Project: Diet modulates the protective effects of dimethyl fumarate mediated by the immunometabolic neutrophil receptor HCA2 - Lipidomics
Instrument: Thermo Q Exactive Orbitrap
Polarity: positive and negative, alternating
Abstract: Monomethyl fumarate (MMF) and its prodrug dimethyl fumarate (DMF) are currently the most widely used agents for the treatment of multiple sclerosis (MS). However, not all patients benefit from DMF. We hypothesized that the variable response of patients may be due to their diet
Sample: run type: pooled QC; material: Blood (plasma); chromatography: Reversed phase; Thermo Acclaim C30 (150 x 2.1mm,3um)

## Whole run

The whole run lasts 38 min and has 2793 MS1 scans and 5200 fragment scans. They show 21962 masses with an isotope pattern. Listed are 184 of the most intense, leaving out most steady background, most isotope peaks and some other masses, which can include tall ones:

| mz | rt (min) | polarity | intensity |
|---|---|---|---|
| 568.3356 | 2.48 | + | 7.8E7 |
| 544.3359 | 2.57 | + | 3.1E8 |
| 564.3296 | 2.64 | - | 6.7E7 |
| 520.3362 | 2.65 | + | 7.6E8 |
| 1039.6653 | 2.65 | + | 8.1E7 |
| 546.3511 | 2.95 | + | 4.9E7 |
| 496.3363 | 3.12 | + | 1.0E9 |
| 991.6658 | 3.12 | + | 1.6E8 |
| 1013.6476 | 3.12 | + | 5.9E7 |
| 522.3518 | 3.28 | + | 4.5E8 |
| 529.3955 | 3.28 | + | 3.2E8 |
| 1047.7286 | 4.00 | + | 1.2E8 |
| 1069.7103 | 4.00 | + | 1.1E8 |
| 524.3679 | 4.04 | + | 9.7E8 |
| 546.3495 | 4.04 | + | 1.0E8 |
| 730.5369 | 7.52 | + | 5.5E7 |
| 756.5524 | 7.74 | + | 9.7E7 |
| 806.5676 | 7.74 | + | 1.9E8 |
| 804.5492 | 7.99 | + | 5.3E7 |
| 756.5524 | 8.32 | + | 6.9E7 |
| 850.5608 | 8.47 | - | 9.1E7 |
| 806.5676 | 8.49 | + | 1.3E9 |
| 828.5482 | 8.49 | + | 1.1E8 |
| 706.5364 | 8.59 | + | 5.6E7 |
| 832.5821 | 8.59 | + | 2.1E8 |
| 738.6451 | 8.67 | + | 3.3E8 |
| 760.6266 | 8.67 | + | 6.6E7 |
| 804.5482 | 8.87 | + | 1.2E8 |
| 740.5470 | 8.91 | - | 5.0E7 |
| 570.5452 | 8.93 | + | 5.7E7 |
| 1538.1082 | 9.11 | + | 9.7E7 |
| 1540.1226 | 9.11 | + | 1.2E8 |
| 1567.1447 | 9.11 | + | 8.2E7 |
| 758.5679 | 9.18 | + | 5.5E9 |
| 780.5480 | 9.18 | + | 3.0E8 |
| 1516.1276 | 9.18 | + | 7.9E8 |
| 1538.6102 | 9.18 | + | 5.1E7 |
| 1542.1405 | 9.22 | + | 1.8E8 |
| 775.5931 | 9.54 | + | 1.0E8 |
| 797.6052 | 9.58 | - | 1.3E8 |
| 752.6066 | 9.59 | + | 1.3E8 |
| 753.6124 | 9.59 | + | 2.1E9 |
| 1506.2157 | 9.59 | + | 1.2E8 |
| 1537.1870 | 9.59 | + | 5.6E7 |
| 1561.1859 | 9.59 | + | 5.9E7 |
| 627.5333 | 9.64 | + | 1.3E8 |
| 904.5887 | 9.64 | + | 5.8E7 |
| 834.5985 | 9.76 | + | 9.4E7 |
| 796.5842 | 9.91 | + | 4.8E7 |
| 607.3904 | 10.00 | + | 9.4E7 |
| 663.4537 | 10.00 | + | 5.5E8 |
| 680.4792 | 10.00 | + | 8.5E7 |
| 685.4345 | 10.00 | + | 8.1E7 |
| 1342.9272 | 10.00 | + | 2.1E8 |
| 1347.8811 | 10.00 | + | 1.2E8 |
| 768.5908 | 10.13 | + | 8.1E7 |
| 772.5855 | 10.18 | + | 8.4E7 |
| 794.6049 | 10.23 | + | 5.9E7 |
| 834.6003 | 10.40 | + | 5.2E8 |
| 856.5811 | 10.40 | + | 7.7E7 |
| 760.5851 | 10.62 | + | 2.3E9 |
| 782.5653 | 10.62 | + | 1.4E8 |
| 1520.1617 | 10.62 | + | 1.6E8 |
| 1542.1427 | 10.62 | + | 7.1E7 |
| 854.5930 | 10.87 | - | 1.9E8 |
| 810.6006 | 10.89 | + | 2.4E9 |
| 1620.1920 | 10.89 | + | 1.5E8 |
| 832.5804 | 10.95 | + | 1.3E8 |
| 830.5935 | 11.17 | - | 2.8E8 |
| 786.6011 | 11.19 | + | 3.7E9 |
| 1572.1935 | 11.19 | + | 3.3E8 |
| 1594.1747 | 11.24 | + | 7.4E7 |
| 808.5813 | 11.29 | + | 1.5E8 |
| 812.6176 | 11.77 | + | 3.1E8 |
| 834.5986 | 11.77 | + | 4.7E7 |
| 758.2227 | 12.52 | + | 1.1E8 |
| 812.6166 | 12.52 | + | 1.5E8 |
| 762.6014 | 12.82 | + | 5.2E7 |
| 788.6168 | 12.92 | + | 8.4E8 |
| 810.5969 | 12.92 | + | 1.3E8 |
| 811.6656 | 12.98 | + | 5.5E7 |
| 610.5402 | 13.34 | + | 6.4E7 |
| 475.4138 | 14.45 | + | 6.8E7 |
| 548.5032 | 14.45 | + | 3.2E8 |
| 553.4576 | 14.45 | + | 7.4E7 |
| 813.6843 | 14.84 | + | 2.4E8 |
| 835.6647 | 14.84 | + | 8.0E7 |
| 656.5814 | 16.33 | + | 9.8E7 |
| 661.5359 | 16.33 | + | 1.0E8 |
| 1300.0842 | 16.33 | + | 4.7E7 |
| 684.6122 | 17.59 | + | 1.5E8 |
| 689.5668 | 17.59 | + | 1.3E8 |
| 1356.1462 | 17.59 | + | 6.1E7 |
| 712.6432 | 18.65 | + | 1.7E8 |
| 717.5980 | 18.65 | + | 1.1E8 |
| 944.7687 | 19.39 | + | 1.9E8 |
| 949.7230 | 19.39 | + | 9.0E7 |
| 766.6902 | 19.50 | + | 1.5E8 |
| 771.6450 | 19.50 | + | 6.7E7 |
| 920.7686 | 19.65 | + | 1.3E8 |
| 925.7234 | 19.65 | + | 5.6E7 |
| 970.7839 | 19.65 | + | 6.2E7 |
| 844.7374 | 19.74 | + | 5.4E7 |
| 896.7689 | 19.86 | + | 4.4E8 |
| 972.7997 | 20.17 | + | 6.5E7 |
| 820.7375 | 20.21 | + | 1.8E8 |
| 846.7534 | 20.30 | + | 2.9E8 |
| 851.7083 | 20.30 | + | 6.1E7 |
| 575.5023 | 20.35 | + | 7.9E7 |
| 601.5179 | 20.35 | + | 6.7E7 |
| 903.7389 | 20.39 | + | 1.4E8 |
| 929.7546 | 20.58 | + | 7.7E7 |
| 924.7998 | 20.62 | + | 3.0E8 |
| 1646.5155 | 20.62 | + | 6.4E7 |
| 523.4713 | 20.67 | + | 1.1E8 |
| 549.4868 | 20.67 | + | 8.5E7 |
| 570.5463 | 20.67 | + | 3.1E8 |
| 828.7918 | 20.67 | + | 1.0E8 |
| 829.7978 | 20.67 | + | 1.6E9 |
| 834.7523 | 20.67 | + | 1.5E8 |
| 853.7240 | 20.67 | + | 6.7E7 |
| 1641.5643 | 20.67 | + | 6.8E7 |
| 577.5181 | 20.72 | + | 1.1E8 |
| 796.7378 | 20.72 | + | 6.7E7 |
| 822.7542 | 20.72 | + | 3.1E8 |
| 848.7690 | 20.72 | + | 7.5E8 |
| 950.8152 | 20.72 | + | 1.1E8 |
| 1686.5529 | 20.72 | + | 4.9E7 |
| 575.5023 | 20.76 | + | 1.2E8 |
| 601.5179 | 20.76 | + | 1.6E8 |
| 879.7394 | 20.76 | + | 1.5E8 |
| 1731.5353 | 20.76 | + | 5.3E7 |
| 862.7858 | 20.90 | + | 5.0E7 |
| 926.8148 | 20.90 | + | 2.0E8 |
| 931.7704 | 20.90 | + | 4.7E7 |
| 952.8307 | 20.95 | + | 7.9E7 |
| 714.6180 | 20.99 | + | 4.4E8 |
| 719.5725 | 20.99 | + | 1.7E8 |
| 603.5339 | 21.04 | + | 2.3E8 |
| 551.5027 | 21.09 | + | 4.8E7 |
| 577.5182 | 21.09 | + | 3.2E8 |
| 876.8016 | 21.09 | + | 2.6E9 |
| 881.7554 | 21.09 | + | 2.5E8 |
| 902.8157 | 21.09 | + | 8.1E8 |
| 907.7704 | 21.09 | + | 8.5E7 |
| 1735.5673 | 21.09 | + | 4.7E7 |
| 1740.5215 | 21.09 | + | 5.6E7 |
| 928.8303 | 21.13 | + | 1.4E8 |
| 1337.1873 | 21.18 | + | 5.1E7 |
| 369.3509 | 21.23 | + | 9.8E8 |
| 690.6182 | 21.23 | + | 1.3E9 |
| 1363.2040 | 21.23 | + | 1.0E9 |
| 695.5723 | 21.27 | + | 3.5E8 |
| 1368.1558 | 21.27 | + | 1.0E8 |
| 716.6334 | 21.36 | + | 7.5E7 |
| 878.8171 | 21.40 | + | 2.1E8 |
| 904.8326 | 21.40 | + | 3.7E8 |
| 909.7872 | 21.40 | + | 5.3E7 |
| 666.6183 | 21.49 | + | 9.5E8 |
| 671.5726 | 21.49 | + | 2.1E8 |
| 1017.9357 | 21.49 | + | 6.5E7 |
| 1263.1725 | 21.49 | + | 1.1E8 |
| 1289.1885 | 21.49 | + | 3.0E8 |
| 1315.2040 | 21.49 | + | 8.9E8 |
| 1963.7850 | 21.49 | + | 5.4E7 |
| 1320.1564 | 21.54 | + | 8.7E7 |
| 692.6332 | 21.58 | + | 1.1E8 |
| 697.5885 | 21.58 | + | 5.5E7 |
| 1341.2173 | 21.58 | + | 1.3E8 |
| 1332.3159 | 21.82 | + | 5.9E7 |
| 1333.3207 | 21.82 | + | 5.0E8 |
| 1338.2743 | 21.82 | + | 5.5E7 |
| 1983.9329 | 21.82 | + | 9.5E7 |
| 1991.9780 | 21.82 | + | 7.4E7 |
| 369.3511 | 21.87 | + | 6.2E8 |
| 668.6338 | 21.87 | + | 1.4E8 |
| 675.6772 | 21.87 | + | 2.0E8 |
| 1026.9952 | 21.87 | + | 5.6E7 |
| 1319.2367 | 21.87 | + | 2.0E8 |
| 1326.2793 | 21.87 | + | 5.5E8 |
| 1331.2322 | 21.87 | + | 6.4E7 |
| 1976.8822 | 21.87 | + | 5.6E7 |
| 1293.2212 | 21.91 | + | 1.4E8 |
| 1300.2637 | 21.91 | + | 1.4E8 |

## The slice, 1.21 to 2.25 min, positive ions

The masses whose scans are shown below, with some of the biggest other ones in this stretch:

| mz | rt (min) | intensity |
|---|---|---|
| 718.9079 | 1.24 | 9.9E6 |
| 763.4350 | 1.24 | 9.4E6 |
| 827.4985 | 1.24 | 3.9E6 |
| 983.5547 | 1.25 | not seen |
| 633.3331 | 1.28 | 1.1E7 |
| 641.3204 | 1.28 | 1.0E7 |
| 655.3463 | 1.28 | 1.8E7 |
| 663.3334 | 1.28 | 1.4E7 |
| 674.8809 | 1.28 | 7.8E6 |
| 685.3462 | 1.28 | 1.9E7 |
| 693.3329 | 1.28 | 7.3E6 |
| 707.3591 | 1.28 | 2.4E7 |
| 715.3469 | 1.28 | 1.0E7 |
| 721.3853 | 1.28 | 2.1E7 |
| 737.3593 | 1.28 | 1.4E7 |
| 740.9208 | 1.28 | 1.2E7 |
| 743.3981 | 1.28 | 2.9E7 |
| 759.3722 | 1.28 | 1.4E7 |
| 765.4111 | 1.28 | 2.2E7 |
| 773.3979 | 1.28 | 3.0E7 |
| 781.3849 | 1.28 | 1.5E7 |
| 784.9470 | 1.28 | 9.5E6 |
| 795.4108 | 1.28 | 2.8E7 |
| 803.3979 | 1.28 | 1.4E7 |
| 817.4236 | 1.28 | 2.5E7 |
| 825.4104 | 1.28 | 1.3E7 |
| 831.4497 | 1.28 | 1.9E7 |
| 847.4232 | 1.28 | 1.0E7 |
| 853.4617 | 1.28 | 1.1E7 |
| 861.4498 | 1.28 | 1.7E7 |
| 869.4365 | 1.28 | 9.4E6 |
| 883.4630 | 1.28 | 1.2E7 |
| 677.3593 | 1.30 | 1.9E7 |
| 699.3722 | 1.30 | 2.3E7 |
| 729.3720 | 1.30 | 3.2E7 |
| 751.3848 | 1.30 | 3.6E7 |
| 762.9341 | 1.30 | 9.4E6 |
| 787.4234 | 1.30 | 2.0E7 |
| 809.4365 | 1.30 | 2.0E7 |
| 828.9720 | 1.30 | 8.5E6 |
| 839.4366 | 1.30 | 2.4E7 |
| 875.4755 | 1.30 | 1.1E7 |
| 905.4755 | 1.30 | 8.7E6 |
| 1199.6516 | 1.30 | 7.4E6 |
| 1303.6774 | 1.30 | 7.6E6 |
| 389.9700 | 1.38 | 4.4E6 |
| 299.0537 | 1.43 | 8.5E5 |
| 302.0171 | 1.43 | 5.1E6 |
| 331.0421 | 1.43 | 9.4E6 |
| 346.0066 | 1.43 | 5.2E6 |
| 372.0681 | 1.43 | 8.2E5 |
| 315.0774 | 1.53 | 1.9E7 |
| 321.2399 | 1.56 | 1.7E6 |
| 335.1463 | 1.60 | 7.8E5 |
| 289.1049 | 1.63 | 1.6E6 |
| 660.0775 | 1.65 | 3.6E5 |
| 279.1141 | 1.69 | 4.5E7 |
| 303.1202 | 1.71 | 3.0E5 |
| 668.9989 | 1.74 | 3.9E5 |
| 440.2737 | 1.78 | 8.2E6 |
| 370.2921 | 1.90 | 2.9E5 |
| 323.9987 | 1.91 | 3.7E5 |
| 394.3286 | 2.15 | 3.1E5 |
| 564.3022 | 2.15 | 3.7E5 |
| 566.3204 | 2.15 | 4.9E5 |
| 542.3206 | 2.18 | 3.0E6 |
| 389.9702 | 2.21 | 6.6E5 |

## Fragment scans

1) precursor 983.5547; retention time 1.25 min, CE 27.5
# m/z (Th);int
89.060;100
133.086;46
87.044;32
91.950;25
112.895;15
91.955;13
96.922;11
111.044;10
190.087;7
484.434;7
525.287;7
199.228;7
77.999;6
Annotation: Not annotated.

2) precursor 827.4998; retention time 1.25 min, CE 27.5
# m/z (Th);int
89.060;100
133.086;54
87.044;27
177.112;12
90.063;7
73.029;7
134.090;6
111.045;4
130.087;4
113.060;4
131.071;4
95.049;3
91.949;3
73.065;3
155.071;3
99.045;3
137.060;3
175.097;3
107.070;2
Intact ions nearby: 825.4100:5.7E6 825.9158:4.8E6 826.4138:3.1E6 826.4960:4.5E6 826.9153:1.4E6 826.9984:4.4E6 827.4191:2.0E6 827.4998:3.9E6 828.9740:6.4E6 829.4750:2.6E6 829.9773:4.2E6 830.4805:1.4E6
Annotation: Unassigned.

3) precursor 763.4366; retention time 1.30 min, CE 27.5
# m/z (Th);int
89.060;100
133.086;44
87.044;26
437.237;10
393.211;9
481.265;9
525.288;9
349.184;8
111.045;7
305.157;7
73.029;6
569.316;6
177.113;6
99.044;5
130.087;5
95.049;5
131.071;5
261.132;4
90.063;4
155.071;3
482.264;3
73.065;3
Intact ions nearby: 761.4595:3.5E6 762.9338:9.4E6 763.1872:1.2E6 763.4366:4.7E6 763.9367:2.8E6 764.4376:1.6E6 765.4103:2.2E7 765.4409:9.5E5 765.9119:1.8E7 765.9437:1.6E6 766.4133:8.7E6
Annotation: No annotation.

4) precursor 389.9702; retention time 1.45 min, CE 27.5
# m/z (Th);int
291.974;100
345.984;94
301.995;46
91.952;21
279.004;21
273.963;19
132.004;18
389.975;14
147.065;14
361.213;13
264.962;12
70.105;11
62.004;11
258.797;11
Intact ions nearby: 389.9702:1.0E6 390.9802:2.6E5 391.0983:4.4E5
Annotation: Reads as inorganic or metal-containing ion. (p = 0.80)

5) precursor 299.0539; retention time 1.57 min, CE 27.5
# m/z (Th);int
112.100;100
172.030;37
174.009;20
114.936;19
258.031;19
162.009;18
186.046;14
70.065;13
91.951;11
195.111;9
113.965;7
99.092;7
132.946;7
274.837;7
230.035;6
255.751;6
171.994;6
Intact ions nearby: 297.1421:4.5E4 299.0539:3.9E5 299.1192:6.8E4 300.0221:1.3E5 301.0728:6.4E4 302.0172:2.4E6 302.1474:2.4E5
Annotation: Unassigned.

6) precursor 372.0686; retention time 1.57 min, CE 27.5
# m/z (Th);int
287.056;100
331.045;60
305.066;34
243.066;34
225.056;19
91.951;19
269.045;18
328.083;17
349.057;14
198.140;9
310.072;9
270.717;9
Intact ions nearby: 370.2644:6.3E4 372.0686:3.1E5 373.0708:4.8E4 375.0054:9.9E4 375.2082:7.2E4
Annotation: Candidate ion formulas, none certain: C16H15NNaO8+, score 0.39.

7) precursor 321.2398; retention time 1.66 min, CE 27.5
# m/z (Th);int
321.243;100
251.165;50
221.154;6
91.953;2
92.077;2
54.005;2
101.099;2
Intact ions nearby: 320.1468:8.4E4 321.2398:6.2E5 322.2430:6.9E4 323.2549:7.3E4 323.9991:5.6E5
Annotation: Best ion formula, uncertain: C20H33O3+. (p = 0.80).
Peaks:
- 221.154 C14H21O2+
- 251.165 C15H23O3+
- 321.243 C20H33O3+ precursor

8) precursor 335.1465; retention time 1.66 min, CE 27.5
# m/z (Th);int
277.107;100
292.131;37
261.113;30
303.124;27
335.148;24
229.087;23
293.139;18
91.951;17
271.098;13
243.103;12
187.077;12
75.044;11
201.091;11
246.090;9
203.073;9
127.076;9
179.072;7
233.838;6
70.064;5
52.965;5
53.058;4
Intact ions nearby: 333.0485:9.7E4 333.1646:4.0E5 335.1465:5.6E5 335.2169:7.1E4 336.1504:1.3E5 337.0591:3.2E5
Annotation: Candidate ion formulas, none certain: C18H23O6+, score 0.27.

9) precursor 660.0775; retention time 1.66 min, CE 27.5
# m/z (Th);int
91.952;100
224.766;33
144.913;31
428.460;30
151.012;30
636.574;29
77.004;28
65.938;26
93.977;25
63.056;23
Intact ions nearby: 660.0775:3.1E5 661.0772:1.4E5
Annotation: Reads as inorganic or metal-containing ion. (p = 0.65)

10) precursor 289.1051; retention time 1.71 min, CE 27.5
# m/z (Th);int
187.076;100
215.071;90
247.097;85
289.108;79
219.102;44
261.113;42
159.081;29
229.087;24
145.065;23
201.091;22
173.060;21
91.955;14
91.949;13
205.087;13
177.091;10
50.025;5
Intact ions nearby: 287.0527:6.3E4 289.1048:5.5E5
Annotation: Best ion formula, uncertain: C16H17O5+. (p = 0.78).
Peaks:
- 145.065 C10H9O+
- 159.081 C11H11O+
- 173.060 C11H9O2+
- 177.091 C11H13O2+
- 187.076 C12H11O2+
- 201.091 C13H13O2+
- 205.087 C12H13O3+
- 215.071 C13H11O3+
- 219.102 C13H15O3+
- 229.087 C14H13O3+
- 247.097 C14H15O4+
- 261.113 C15H17O4+
- 289.108 C16H17O5+ precursor

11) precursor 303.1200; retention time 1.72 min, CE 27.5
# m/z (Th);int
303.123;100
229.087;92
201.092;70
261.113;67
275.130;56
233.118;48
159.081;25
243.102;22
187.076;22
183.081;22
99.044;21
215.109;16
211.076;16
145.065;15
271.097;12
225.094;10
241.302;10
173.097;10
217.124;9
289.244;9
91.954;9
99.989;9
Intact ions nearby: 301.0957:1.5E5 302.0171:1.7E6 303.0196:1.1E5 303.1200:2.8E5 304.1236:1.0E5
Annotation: Losses from the precursor: CH4O to 271.097.

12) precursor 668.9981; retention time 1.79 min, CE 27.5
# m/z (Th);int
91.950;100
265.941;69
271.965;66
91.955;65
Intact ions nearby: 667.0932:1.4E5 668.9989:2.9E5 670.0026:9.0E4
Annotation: Reads as inorganic or metal-containing ion. (p = 0.65)

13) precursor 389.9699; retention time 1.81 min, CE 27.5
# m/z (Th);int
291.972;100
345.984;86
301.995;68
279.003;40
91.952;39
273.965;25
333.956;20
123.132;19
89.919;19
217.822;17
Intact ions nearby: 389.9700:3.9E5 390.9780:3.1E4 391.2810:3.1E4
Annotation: Reads as inorganic or metal-containing ion. (p = 0.80)

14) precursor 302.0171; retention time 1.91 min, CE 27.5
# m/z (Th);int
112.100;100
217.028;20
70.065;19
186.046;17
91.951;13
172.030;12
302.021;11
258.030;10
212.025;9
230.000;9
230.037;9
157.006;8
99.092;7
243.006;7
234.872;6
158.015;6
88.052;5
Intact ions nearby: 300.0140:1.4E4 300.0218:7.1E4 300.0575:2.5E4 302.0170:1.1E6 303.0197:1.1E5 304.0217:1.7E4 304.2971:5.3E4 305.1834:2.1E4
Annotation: No confident match or formula.

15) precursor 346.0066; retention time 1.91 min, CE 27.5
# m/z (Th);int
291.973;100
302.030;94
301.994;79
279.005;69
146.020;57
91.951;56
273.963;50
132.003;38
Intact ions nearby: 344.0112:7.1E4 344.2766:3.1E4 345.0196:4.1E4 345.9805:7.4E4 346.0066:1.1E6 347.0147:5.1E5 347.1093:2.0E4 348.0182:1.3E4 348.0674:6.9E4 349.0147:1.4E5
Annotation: Reads as inorganic or metal-containing ion. A better scan would help confirm this. (p = 0.78)

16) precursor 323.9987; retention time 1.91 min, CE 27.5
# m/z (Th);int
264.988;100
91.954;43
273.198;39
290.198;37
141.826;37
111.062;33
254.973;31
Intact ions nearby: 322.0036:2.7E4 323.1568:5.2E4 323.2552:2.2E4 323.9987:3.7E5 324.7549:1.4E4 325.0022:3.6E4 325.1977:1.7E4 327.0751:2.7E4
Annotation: Reads as inorganic or metal-containing ion. (p = 0.65)

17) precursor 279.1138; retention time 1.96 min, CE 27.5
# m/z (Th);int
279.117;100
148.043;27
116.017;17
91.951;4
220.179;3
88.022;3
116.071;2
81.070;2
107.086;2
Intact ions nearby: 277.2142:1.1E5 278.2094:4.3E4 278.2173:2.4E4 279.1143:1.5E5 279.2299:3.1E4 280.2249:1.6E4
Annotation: Best ion formula, uncertain: C14H19N2O2S+. (p = 0.74).
Peaks:
- 81.070 C6H9+
- 88.022 C3H6NS+
- 107.086 C8H11+
- 116.017 C4H6NOS+
- 116.071 C5H10NO2+
- 148.043 C5H10NO2S+
- 279.117 C14H19N2O2S+ precursor

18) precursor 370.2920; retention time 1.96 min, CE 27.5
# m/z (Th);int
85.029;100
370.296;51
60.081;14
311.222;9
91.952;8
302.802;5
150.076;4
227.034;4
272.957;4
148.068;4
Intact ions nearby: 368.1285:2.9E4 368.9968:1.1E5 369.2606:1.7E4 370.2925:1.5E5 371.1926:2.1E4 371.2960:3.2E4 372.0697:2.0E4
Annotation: Likely formula C21H40NO4 ([M]+, ion C21H40NO4+). (p = 0.85).
Peaks:
- 60.081 C3H10N+
- 85.029 C4H5O2+
- 150.076 C5H12NO4+
- 311.222 C18H31O4+
- 370.296 C21H40NO4+ precursor

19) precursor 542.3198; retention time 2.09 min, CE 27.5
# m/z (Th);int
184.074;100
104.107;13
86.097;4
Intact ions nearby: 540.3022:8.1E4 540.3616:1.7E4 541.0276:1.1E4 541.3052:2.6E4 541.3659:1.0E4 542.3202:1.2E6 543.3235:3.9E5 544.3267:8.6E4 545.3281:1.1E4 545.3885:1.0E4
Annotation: Likely the lipid LPC 20:5 (C28H48NO7P, [M+H]+). (p = 0.82).
Peaks:
- 86.097 C5H12N+
- 104.107 C5H14NO+
- 184.074 C5H15NO4P+

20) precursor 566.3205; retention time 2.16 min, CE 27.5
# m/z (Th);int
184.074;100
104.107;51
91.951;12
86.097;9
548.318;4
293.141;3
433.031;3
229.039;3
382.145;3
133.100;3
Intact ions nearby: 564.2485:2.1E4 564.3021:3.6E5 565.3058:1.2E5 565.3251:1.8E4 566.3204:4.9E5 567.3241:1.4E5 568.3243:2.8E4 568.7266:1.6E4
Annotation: Ion formula C28H50NNaO7P+; adduct and structure open. (p = 0.98). Likely class: Glycerophospholipids.
Peaks:
- 86.097 C5H12N+
- 104.107 C5H14NO+

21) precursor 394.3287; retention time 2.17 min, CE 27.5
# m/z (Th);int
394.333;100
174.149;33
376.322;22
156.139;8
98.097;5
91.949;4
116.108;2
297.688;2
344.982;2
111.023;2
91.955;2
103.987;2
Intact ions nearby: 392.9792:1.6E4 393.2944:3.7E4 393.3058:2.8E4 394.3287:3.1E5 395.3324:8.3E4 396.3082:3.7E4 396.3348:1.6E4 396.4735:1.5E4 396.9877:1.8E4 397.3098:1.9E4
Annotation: Ion formula C24H44NO3+; adduct and structure open. (p = 0.97).
Peaks:
- 98.097 C6H12N+
- 116.108 C6H14NO+
- 156.139 C9H18NO+
- 174.149 C9H20NO2+
- 376.322 C24H42NO2+
- 394.333 C24H44NO3+ precursor

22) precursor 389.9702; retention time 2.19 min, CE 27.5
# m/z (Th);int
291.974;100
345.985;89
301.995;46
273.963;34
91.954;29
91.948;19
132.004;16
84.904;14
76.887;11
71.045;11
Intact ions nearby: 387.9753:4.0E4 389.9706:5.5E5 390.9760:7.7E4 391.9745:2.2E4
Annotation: Reads as inorganic or metal-containing ion. (p = 0.80)

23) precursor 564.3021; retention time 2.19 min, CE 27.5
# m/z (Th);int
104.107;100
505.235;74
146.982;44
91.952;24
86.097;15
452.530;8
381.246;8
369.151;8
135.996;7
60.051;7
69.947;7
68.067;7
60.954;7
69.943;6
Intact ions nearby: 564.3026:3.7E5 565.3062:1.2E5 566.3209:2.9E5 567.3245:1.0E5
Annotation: Comes out with scan 19, and together they fit one molecule, C28H48NO7P, as [M+H]+ there and [M+Na]+ here. Tentatively the lipid LPC 20:5 (C28H48NO7P, [M+Na]+). (p = 0.64).
Peaks:
- 86.097 C5H12N+
- 104.107 C5H14NO+
- 146.982 C2H5NaO4P+
- 381.246 C25H33O3+
- 505.235 C25H39NaO7P+

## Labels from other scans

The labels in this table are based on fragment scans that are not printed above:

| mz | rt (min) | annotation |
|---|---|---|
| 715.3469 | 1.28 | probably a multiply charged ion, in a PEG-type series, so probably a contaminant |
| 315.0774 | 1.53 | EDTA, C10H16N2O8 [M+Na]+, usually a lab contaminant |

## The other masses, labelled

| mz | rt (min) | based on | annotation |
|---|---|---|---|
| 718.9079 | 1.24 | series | probably a PEG-type polymer or detergent, one of a series 44.026 Da apart in neutral mass |
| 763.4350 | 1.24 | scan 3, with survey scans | probably an isotope peak of 762.9341 |
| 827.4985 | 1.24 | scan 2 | not assigned |
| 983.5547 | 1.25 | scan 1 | not assigned |
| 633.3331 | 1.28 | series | probably a PEG-type polymer or detergent, one of a series 44.026 Da apart in neutral mass |
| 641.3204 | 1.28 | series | probably a PEG-type polymer or detergent, one of a series 44.026 Da apart in neutral mass |
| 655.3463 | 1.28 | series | probably a PEG-type polymer or detergent, one of a series 44.026 Da apart in neutral mass |
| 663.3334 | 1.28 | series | probably a PEG-type polymer or detergent, one of a series 44.026 Da apart in neutral mass |
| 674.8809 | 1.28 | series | probably a PEG-type polymer or detergent, one of a series 44.026 Da apart in neutral mass |
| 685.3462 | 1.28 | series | probably a PEG-type polymer or detergent, one of a series 44.026 Da apart in neutral mass |
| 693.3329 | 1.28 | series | probably a PEG-type polymer or detergent, one of a series 44.026 Da apart in neutral mass |
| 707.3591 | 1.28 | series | probably a PEG-type polymer or detergent, one of a series 44.026 Da apart in neutral mass |
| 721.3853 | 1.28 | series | probably a PEG-type polymer or detergent, one of a series 44.026 Da apart in neutral mass |
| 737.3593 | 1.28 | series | probably a PEG-type polymer or detergent, one of a series 44.026 Da apart in neutral mass |
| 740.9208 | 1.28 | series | probably a PEG-type polymer or detergent, one of a series 44.026 Da apart in neutral mass |
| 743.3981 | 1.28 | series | probably a PEG-type polymer or detergent, one of a series 44.026 Da apart in neutral mass |
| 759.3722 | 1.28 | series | probably a PEG-type polymer or detergent, one of a series 44.026 Da apart in neutral mass |
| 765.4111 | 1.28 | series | probably a PEG-type polymer or detergent, one of a series 44.026 Da apart in neutral mass |
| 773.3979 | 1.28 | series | probably a PEG-type polymer or detergent, one of a series 44.026 Da apart in neutral mass |
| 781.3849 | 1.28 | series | probably a PEG-type polymer or detergent, one of a series 44.026 Da apart in neutral mass |
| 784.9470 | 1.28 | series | probably a PEG-type polymer or detergent, one of a series 44.026 Da apart in neutral mass |
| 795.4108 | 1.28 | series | probably a PEG-type polymer or detergent, one of a series 44.026 Da apart in neutral mass |
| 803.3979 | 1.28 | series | probably a PEG-type polymer or detergent, one of a series 44.026 Da apart in neutral mass |
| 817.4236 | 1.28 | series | probably a PEG-type polymer or detergent, one of a series 44.026 Da apart in neutral mass |
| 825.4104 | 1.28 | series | probably a PEG-type polymer or detergent, one of a series 44.026 Da apart in neutral mass |
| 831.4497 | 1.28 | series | probably a PEG-type polymer or detergent, one of a series 44.026 Da apart in neutral mass |
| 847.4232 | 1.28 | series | probably a PEG-type polymer or detergent, one of a series 44.026 Da apart in neutral mass |
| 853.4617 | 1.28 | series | probably a PEG-type polymer or detergent, one of a series 44.026 Da apart in neutral mass |
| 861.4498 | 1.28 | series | probably a PEG-type polymer or detergent, one of a series 44.026 Da apart in neutral mass |
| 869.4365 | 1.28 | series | probably a PEG-type polymer or detergent, one of a series 44.026 Da apart in neutral mass |
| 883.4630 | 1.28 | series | probably a PEG-type polymer or detergent, one of a series 44.026 Da apart in neutral mass |
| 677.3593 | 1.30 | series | probably a PEG-type polymer or detergent, one of a series 44.026 Da apart in neutral mass |
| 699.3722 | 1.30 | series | probably a PEG-type polymer or detergent, one of a series 44.026 Da apart in neutral mass |
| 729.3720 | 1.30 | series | probably a PEG-type polymer or detergent, one of a series 44.026 Da apart in neutral mass |
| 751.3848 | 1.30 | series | probably a PEG-type polymer or detergent, one of a series 44.026 Da apart in neutral mass |
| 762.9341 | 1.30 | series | probably a PEG-type polymer or detergent, one of a series 44.026 Da apart in neutral mass |
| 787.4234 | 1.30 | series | probably a PEG-type polymer or detergent, one of a series 44.026 Da apart in neutral mass |
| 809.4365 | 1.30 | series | probably a PEG-type polymer or detergent, one of a series 44.026 Da apart in neutral mass |
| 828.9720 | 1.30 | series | probably a PEG-type polymer or detergent, one of a series 44.026 Da apart in neutral mass |
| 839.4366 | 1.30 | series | probably a PEG-type polymer or detergent, one of a series 44.026 Da apart in neutral mass |
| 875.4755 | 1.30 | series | probably a PEG-type polymer or detergent, one of a series 44.026 Da apart in neutral mass |
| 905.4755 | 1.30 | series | probably a PEG-type polymer or detergent, one of a series 44.026 Da apart in neutral mass |
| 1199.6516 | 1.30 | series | probably a PEG-type polymer or detergent, one of a series 44.026 Da apart in neutral mass |
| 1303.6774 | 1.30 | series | probably a PEG-type polymer or detergent, one of a series 44.026 Da apart in neutral mass |
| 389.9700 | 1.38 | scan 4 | probably an inorganic or metal-containing ion |
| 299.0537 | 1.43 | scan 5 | not assigned |
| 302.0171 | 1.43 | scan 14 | not assigned |
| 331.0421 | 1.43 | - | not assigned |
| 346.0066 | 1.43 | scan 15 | probably an inorganic or metal-containing ion |
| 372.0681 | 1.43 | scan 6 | not assigned |
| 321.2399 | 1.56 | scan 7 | tentatively C20H33O3+ |
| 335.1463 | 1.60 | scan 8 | not assigned |
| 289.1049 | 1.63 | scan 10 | tentatively C16H17O5+ |
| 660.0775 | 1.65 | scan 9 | probably an inorganic or metal-containing ion |
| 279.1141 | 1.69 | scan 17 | tentatively C14H19N2O2S+ |
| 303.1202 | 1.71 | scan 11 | not assigned |
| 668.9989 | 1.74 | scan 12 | probably an inorganic or metal-containing ion |
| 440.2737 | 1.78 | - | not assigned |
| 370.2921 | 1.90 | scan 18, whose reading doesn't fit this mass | not assigned |
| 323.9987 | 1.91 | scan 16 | probably an inorganic or metal-containing ion |
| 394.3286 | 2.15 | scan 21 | C24H44NO3+ |
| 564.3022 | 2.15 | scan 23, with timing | probably [M+Na]+ of the molecule that gives 542.3206 (likely LPC 20:5) |
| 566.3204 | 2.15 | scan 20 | C28H50NNaO7P+ |
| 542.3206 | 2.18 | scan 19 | likely LPC 20:5, C28H48NO7P [M+H]+ |
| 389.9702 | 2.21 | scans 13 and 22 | probably an inorganic or metal-containing ion |

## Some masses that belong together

- At 2.18 min, 2 masses probably come from one molecule, likely LPC 20:5 (C28H48NO7P): 542.3206 [M+H]+ and 564.3022 [M+Na]+.